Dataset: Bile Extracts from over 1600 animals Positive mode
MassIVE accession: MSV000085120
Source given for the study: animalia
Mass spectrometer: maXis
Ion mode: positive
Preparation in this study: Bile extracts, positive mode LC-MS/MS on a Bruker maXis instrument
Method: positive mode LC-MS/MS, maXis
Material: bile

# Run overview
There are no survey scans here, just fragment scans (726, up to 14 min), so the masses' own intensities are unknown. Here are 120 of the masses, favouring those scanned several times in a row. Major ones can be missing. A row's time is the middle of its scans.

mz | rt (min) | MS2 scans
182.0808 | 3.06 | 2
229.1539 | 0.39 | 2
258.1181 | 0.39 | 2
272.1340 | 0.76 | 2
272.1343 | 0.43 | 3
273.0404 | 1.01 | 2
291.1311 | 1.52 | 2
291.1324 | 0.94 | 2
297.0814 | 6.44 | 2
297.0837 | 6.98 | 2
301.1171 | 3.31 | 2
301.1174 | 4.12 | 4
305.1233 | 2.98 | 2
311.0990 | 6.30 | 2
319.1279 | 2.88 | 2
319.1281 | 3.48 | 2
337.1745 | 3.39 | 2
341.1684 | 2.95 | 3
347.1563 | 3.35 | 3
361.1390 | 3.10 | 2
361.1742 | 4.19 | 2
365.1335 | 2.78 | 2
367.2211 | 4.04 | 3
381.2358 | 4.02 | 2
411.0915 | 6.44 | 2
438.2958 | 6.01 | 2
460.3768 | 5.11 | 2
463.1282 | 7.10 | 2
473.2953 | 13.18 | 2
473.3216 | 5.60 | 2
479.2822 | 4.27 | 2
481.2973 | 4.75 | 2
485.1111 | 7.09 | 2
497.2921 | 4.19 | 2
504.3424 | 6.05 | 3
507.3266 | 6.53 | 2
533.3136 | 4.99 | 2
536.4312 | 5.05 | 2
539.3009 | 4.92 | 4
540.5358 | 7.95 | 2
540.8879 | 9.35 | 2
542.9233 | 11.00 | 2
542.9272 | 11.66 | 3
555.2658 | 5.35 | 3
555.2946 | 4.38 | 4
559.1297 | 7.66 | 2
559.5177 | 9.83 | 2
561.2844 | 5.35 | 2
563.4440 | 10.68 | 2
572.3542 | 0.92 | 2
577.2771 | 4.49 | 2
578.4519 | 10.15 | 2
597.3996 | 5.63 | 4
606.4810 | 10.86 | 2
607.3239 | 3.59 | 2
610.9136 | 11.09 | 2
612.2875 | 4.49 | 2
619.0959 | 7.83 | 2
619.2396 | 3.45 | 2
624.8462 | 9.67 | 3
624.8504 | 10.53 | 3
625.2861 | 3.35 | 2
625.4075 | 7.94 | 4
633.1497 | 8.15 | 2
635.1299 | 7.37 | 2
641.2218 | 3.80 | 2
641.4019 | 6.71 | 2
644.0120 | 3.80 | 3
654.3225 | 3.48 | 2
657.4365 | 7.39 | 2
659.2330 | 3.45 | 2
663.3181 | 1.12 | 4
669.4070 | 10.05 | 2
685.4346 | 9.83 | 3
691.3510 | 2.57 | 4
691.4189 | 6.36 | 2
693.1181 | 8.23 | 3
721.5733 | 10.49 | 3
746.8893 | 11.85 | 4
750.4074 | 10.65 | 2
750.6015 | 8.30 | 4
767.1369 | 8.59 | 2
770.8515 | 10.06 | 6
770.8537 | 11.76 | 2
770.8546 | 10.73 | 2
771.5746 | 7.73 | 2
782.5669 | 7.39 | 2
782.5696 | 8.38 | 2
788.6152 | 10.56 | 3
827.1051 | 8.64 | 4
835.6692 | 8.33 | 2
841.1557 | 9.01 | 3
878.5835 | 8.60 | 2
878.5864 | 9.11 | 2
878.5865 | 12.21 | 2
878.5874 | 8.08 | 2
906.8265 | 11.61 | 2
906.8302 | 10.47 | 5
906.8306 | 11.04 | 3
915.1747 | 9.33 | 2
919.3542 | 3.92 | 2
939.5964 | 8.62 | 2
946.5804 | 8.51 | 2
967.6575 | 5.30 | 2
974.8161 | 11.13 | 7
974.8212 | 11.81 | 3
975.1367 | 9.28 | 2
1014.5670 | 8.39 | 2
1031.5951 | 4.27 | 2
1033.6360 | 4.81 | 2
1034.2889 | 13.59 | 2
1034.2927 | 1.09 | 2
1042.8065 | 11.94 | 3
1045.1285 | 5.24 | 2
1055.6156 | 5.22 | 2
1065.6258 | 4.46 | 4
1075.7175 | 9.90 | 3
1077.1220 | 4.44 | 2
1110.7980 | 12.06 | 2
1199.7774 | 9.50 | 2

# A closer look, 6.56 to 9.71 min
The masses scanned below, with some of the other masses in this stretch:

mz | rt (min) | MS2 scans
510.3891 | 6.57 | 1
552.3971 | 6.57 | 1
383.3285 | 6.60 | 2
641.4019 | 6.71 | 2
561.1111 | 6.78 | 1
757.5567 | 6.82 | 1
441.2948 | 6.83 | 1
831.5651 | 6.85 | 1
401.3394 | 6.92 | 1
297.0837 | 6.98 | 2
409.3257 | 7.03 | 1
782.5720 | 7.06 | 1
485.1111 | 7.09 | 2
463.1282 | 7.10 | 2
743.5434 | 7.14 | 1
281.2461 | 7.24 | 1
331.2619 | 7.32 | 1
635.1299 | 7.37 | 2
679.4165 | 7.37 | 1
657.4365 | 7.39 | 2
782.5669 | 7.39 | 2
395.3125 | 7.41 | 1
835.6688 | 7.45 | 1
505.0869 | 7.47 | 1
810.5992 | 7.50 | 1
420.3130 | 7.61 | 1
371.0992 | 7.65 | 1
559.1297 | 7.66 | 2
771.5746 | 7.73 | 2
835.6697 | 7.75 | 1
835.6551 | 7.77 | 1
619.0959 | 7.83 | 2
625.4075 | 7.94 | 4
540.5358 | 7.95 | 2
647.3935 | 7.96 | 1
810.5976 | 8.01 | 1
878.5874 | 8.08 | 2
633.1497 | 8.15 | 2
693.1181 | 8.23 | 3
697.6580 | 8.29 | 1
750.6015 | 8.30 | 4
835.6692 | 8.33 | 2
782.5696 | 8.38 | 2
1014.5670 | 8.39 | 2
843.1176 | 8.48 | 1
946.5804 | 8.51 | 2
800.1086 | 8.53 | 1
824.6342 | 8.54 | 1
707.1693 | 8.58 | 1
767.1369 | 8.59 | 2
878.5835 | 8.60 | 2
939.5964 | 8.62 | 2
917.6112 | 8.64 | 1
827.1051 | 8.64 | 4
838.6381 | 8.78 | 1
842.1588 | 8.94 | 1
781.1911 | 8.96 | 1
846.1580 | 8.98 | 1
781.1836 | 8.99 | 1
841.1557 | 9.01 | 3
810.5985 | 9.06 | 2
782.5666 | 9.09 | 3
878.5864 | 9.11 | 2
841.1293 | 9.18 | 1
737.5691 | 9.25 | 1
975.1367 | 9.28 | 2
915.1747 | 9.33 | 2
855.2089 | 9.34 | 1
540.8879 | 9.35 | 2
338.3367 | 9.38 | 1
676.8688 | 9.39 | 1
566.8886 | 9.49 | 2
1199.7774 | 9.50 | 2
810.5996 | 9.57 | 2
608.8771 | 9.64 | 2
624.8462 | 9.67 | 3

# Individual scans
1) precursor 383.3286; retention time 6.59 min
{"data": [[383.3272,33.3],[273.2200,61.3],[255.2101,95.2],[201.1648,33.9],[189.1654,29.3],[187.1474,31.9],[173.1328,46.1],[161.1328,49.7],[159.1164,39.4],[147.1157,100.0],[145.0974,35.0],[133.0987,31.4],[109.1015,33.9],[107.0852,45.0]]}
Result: Composition C27H43O+; not identified further. Confidence 1.00. Class: Steroids and steroid derivatives.
Peak formulas, by exact mass: 107.0852 = C8H11+; 109.1015 = C8H13+; 147.1157 = C11H15+; 159.1164 = C12H15+; 161.1328 = C12H17+; 173.1328 = C13H17+; 187.1474 = C14H19+; 201.1648 = C15H21+; 255.2101 = C19H27+; 273.2200 = C19H29O+; 383.3272 = C27H43O+ precursor

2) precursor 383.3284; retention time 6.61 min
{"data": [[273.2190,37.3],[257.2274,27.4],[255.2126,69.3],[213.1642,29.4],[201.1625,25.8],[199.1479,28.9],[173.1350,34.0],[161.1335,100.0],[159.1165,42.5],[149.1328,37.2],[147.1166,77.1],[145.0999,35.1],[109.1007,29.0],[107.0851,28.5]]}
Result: Composition C27H43O+; not identified further. Confidence 1.00.
Peak formulas, by exact mass: 107.0851 = C8H11+; 109.1007 = C8H13+; 145.0999 = C11H13+; 147.1166 = C11H15+; 149.1328 = C11H17+; 159.1165 = C12H15+; 161.1335 = C12H17+; 199.1479 = C15H19+; 201.1625 = C15H21+; 213.1642 = C16H21+; 257.2274 = C19H29+; 273.2190 = C19H29O+

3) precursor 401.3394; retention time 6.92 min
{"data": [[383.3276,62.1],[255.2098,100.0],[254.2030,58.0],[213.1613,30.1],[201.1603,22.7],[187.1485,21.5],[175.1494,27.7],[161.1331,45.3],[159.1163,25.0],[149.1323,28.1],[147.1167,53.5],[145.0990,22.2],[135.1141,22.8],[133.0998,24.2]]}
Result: Composition C27H45O2+; not identified further. Confidence 1.00. Class: Steroids and steroid derivatives.
Peak formulas, by exact mass: 133.0998 = C10H13+; 147.1167 = C11H15+; 149.1323 = C11H17+; 159.1163 = C12H15+; 161.1331 = C12H17+; 187.1485 = C14H19+; 255.2098 = C19H27+; 383.3276 = C27H43O+ (H2O lost)

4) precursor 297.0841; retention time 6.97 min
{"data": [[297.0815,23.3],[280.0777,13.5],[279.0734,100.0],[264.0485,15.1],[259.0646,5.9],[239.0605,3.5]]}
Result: [M+H]+, C14H11F3N2O2, Cc1c(Nc2ncccc2C(=O)O)cccc1C(F)(F)F, Flunixin [level 2]. Class: Benzene and substituted derivatives.
Peak formulas, by exact mass: 239.0605 = C11H9F2N2O2+ (C3H3F lost); 279.0734 = C14H10F3N2O+ (H2O lost); 297.0815 = C14H12F3N2O2+ precursor

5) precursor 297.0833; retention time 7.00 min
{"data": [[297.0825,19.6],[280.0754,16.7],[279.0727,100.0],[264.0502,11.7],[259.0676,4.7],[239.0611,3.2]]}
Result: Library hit: Flunixin; C14H11F3N2O2; [M+H]+; Cc1c(Nc2ncccc2C(=O)O)cccc1C(F)(F)F. Belongs to Benzenoids > Benzene and substituted derivatives.
Peak formulas, by exact mass: 239.0611 = C11H9F2N2O2+ (C3H3F lost); 279.0727 = C14H10F3N2O+ (H2O lost); 297.0825 = C14H12F3N2O2+ precursor

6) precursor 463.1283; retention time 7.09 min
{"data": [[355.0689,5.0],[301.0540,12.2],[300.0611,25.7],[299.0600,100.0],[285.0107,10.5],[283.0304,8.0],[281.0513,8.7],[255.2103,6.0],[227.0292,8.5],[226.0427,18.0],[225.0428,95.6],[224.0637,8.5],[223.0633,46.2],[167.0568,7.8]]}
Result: Likely siloxane background ion. Confidence 0.92.

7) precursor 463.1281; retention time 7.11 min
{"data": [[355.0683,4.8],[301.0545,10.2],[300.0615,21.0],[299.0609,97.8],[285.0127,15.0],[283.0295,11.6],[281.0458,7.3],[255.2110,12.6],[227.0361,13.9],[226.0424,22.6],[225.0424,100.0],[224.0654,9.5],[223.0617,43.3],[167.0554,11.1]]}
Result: Likely siloxane background ion. Confidence 0.92.

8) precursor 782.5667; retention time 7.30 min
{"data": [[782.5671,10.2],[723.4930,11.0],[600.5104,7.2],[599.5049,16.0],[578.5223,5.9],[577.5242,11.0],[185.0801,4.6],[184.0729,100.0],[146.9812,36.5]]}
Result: Composition C42H82NNaO8P+; not identified further. Confidence 0.97. Class: Glycerophospholipids.
Peak formulas, by exact mass: 146.9812 = C2H5NaO4P+; 185.0801 = C9H13O4+; 723.4930 = C39H73NaO8P+ (C3H9N lost); 782.5671 = C42H82NNaO8P+ precursor

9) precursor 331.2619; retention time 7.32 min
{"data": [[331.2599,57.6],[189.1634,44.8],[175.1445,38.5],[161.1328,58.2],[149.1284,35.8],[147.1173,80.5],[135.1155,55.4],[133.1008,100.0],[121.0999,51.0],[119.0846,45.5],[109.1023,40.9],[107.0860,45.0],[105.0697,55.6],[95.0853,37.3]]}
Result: Composition C22H35O2+; not identified further. Confidence 1.00.
Peak formulas, by exact mass: 95.0853 = C7H11+; 105.0697 = C8H9+; 107.0860 = C8H11+; 119.0846 = C9H11+; 121.0999 = C9H13+; 133.1008 = C10H13+; 135.1155 = C10H15+; 147.1173 = C11H15+; 161.1328 = C12H17+; 189.1634 = C14H21+; 331.2599 = C22H35O2+ precursor

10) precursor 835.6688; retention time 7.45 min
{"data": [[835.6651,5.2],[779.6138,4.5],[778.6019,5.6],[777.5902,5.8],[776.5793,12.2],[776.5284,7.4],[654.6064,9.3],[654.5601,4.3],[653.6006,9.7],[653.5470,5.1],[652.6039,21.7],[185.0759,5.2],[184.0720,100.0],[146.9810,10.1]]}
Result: Composition C47H93N2NaO6P+; not identified further. Confidence 0.95. Class: Sphingolipids.
Peak formulas, by exact mass: 777.5902 = C43H83N2NaO6P+ (C4H10 lost); 778.6019 = C44H86NNaO6P+ (C3H7N lost); 835.6651 = C47H93N2NaO6P+ precursor

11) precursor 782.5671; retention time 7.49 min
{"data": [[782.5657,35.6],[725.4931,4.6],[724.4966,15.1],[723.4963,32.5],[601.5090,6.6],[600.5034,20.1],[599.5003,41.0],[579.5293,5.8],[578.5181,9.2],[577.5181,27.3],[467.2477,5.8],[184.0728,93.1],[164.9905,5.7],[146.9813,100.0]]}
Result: Composition C42H82NNaO8P+; not identified further. Confidence 1.00.
Peak formulas, by exact mass: 146.9813 = C2H5NaO4P+; 723.4963 = C39H73NaO8P+ (C3H9N lost); 782.5657 = C42H82NNaO8P+ precursor

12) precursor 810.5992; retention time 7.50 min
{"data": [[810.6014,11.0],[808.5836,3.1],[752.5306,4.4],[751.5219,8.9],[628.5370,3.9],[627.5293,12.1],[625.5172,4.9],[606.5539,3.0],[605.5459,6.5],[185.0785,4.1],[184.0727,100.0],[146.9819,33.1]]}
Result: Composition C44H86NNaO8P+; not identified further. Confidence 0.95. Class: Glycerophospholipids.
Peak formulas, by exact mass: 146.9819 = C2H5NaO4P+; 751.5219 = C41H77NaO8P+ (C3H9N lost); 810.6014 = C44H86NNaO8P+ precursor

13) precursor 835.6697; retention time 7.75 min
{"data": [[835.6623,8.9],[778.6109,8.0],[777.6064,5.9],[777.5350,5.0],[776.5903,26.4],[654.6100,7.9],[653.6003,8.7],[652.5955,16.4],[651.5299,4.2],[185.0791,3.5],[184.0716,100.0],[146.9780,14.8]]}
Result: Composition C47H93N2NaO6P+; not identified further. Confidence 0.95. Class: Sphingolipids.
Peak formulas, by exact mass: 776.5903 = C44H84NNaO6P+ (C3H9N lost); 777.6064 = C45H87NaO6P+ (C2H6N2 lost); 778.6109 = C44H86NNaO6P+ (C3H7N lost); 835.6623 = C47H93N2NaO6P+ precursor

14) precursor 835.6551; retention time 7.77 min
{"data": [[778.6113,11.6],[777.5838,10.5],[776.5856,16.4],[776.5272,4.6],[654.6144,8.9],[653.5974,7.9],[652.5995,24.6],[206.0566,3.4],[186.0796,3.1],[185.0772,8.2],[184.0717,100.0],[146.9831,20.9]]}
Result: Composition C47H93N2NaO6P+; not identified further. Confidence 0.93.
Peak formulas, by exact mass: 146.9831 = C4H4O4P+; 776.5856 = C44H84NNaO6P+ (C3H9N lost); 777.5838 = C43H83N2NaO6P+ (C4H10 lost); 778.6113 = C44H86NNaO6P+ (C3H7N lost)

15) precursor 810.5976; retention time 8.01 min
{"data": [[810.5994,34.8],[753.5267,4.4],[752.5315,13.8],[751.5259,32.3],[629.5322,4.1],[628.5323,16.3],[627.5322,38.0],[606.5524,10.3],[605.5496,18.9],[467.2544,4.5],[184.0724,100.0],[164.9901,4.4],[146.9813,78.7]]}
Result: Composition C44H86NNaO8P+; not identified further. Confidence 0.95. Class: Glycerophospholipids.
Peak formulas, by exact mass: 146.9813 = C2H5NaO4P+; 467.2544 = C23H41NaO6P+; 751.5259 = C41H77NaO8P+ (C3H9N lost); 810.5994 = C44H86NNaO8P+ precursor

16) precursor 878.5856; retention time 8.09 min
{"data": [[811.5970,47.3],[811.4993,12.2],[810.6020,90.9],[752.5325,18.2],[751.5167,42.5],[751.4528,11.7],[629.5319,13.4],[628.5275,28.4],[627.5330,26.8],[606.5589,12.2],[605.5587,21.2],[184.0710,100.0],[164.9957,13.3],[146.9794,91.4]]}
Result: Best ion formula, uncertain: C47H86NNaO10P+. This ion alone may not settle the call. Confidence 0.65.
Peak formulas, by exact mass: 751.4528 = C39H69NaO10P+

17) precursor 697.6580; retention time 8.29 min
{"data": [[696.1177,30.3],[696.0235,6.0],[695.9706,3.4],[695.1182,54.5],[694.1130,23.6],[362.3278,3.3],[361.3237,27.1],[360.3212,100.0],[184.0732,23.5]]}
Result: Best ion formula, uncertain: C44H86N2NaO2+.

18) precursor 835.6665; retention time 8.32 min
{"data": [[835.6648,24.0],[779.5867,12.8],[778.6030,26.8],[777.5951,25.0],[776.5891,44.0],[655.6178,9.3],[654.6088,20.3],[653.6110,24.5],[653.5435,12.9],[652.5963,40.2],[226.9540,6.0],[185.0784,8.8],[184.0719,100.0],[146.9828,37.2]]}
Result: Composition C47H93N2NaO6P+; not identified further. Confidence 0.93. Class: Sphingolipids.
Peak formulas, by exact mass: 146.9828 = C4H4O4P+; 776.5891 = C44H84NNaO6P+ (C3H9N lost); 778.6030 = C44H86NNaO6P+ (C3H7N lost); 835.6648 = C47H93N2NaO6P+ precursor

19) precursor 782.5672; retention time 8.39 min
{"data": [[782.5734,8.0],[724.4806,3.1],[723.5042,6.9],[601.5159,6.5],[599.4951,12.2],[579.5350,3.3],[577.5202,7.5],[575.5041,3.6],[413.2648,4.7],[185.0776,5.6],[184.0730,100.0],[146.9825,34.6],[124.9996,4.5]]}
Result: Composition C42H82NNaO8P+; not identified further. Confidence 0.97. Class: Glycerophospholipids.
Peak formulas, by exact mass: 146.9825 = C2H5NaO4P+; 782.5734 = C42H82NNaO8P+ precursor

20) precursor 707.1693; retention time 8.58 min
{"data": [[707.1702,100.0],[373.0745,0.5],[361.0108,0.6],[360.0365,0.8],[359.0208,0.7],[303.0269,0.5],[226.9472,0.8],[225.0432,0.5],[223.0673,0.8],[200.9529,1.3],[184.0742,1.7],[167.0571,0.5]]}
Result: Likely siloxane background ion. This scan alone may not settle the call. Confidence 0.93.

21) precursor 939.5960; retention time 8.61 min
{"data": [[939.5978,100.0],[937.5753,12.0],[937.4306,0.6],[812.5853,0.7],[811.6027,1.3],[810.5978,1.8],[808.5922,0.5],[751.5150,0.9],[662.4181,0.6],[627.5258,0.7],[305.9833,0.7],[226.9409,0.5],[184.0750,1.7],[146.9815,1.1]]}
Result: Best ion formula, uncertain: C51H88O13P+. This scan alone may not settle the call.

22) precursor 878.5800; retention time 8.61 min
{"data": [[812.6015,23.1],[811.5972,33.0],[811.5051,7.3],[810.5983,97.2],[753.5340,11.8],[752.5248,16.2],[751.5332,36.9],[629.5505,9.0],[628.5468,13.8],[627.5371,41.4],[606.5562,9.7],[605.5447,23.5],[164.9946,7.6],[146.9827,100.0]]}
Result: Best ion formula, uncertain: C47H86NNaO10P+. This ion alone may not settle the call. Confidence 0.69.

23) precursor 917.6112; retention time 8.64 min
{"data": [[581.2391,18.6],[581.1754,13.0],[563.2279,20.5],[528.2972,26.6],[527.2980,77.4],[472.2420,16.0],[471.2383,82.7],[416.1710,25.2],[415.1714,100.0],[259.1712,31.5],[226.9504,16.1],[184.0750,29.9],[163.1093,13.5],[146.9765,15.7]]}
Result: [M+H]+ of C56H84O10; best candidate, uncertain: CC(C)(C)c1cc(CCC(=O)OCC(CO)(COC(=O)CCc2cc(C(C)(C)C)c(O)c(C(C)(C)C)c2)COC(=O)CCc2cc(C(C)(C)C)c(O)c(C(C)(C)C)c2)cc(C(C)(C)C)c1O. This scan alone may not settle the call. Confidence 0.68.
Candidates for C56H84O10 [M+H]+, with the chance of each: CC(C)(C)c1cc(CCC(=O)OCC(CO)(COC(=O)CCc2cc(C(C)(C)C)c(O)c(C(C)(C)C)c2)COC(=O)CCc2cc(C(C)(C)C)c(O)c(C(C)(C)C)c2)cc(C(C)(C)C)c1O: 0.68; other: 0.32
Peak formulas, by exact mass: 471.2383 = C27H35O7+; 527.2980 = C31H43O7+; 563.2279 = C32H35O9+; 581.2391 = C32H37O10+

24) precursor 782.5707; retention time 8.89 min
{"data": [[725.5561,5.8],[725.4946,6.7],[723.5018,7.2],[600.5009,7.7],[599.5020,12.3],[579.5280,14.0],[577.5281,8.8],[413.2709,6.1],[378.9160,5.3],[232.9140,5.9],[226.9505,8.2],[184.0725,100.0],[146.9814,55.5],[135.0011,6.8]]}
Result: Best ion formula, uncertain: C42H82NNaO8P+. Confidence 0.88. Class: Glycerophospholipids. This scan alone may not settle the call.
Peak formulas, by exact mass: 146.9814 = C2H5NaO4P+

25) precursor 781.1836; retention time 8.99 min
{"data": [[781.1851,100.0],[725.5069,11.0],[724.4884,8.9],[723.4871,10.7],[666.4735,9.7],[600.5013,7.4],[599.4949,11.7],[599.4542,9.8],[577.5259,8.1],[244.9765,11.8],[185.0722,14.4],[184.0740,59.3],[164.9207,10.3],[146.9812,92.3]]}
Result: Likely siloxane background ion. This scan alone may not settle the call. Confidence 0.93.

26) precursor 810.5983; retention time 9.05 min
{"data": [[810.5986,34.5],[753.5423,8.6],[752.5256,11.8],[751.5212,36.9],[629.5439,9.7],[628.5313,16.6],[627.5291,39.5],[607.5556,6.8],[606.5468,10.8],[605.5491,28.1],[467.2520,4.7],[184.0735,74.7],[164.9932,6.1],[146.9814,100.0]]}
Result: Best ion formula, uncertain: C46H85NO8P+. This scan alone may not settle the call. Confidence 0.90.
Peak formulas, by exact mass: 164.9932 = C4H6O5P+; 184.0735 = C5H15NO4P+; 467.2520 = C25H40O6P+; 605.5491 = C39H73O4+; 606.5468 = C38H72NO4+; 751.5212 = C43H76O8P+ (C3H9N lost); 753.5423 = C43H78O8P+ (C3H7N lost); 810.5986 = C46H85NO8P+ precursor

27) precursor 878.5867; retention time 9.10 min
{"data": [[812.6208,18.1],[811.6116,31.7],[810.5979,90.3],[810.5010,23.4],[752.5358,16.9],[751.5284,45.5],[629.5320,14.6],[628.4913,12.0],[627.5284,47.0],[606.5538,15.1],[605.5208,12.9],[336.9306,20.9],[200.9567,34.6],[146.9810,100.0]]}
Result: Best ion formula, uncertain: C47H86NNaO10P+. This ion alone may not settle the call. Confidence 0.77.
Peak formulas, by exact mass: 146.9810 = C2H5NaO4P+

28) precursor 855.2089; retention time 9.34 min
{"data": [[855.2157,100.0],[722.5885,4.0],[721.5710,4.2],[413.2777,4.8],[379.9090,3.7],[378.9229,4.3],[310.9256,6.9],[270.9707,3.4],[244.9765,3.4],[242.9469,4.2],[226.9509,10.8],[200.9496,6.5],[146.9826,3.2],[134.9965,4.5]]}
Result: Best ion formula, uncertain: C42H40NaO18+. This scan alone may not settle the call.

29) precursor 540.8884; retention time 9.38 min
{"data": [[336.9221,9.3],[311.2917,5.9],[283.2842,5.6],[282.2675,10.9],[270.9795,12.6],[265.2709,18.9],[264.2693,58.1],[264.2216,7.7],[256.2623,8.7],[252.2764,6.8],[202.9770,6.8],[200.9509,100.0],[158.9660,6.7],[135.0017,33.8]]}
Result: Likely inorganic or metal-containing ion. This scan alone may not settle the call. Confidence 0.68.

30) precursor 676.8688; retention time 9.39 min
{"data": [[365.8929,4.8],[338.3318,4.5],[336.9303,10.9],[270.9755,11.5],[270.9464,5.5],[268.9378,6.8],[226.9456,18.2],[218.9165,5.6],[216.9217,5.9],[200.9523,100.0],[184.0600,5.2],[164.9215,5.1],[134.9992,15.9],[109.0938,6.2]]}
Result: Likely inorganic or metal-containing ion. Confidence 0.80.

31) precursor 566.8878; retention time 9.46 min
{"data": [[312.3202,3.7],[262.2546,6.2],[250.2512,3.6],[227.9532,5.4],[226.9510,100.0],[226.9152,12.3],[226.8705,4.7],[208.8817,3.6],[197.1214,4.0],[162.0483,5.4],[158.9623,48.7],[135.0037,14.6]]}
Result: Likely salt cluster ion. Confidence 0.57.

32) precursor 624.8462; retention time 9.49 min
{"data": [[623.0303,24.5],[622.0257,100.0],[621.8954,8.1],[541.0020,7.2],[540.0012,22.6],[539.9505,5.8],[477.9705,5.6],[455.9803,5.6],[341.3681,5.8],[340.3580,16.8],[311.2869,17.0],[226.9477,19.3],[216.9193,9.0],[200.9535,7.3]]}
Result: Likely inorganic or metal-containing ion. This scan alone may not settle the call. Confidence 0.78.

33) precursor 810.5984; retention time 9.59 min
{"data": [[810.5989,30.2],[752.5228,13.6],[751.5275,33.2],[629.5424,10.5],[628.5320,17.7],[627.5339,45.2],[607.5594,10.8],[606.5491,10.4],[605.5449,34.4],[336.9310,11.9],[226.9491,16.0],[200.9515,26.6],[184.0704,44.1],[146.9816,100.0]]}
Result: Best ion formula, uncertain: C46H85NO8P+. This scan alone may not settle the call.

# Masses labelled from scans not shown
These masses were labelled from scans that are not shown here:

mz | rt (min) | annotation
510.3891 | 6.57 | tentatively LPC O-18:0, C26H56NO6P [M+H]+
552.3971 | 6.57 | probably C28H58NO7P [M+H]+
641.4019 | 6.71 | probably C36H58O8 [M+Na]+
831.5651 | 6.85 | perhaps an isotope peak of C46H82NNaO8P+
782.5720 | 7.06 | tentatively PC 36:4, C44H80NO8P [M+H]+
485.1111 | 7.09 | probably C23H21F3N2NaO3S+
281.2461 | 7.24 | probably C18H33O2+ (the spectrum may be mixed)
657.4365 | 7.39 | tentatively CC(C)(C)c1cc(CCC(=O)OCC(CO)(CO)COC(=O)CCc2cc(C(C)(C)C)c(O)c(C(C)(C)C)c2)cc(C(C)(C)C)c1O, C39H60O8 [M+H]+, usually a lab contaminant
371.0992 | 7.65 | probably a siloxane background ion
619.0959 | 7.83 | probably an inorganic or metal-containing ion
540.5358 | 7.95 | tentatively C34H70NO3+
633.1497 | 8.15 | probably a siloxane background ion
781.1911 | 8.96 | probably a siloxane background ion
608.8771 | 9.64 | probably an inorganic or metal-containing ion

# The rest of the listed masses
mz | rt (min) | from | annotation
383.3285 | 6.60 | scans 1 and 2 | C27H43O+
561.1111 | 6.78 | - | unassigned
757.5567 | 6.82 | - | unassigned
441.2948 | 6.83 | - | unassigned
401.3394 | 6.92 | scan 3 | C27H45O2+
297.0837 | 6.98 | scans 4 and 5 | putatively Flunixin, C14H11F3N2O2 [M+H]+
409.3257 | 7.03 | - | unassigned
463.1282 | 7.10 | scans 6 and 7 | probably a siloxane background ion
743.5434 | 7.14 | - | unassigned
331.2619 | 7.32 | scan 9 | C22H35O2+
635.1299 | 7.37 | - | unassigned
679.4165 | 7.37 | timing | probably [M+Na]+ of the molecule that gives 657.4365 (C39H60O8), usually a lab contaminant
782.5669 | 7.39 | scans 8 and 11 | C42H82NNaO8P+
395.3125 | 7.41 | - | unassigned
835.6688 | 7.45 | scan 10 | C47H93N2NaO6P+
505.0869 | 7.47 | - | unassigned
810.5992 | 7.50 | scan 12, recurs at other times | C44H86NNaO8P+ (perhaps background, or a peak's tail)
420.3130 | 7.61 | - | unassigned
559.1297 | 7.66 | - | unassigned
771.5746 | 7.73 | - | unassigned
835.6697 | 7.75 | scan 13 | C47H93N2NaO6P+
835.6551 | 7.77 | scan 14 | C47H93N2NaO6P+
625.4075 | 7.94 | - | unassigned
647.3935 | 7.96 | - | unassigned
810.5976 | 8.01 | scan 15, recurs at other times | C44H86NNaO8P+ (perhaps background, or a peak's tail)
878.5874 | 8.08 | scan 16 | tentatively C47H86NNaO10P+
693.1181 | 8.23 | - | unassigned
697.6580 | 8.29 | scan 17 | tentatively C44H86N2NaO2+
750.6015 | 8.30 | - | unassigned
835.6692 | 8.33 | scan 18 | C47H93N2NaO6P+
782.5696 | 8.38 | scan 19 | C42H82NNaO8P+
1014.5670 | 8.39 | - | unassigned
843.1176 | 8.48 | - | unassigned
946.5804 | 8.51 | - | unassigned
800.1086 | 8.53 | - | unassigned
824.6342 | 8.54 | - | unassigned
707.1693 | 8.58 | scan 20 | probably a siloxane background ion
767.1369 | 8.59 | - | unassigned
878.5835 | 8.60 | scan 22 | tentatively C47H86NNaO10P+
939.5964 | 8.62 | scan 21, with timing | tentatively C51H88O13P+, though it may just be [M+Na]+ of the molecule that gives 917.6112 (C56H84O10), usually a lab contaminant
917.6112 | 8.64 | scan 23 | tentatively CC(C)(C)c1cc(CCC(=O)OCC(CO)(COC(=O)CCc2cc(C(C)(C)C)c(O)c(C(C)(C)C)c2)COC(=O)CCc2cc(C(C)(C)C)c(O)c(C(C)(C)C)c2)cc(C(C)(C)C)c1O, C56H84O10 [M+H]+, usually a lab contaminant
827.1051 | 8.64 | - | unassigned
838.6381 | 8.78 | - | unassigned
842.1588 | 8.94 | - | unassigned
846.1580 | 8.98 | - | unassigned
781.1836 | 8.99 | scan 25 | probably a siloxane background ion
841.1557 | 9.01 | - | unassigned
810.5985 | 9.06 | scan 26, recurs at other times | tentatively C46H85NO8P+ (perhaps background, or a peak's tail)
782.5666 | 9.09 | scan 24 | tentatively C42H82NNaO8P+
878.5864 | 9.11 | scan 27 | tentatively C47H86NNaO10P+
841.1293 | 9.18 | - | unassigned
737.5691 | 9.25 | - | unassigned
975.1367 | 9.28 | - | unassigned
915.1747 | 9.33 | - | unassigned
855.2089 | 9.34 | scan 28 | tentatively C42H40NaO18+
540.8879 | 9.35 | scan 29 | probably an inorganic or metal-containing ion
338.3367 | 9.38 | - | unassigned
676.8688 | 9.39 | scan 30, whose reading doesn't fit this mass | unassigned
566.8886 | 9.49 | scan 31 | probably a salt cluster ion
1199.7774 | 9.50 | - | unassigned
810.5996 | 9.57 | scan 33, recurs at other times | tentatively C46H85NO8P+ (perhaps background, or a peak's tail)
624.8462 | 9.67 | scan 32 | probably an inorganic or metal-containing ion

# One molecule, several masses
- At 7.39 min, 2 masses probably come from one molecule, tentatively CC(C)(C)c1cc(CCC(=O)OCC(CO)(CO)COC(=O)CCc2cc(C(C)(C)C)c(O)c(C(C)(C)C)c2)cc(C(C)(C)C)c1O (C39H60O8), usually a lab contaminant: 657.4365 [M+H]+ and 679.4165 [M+Na]+.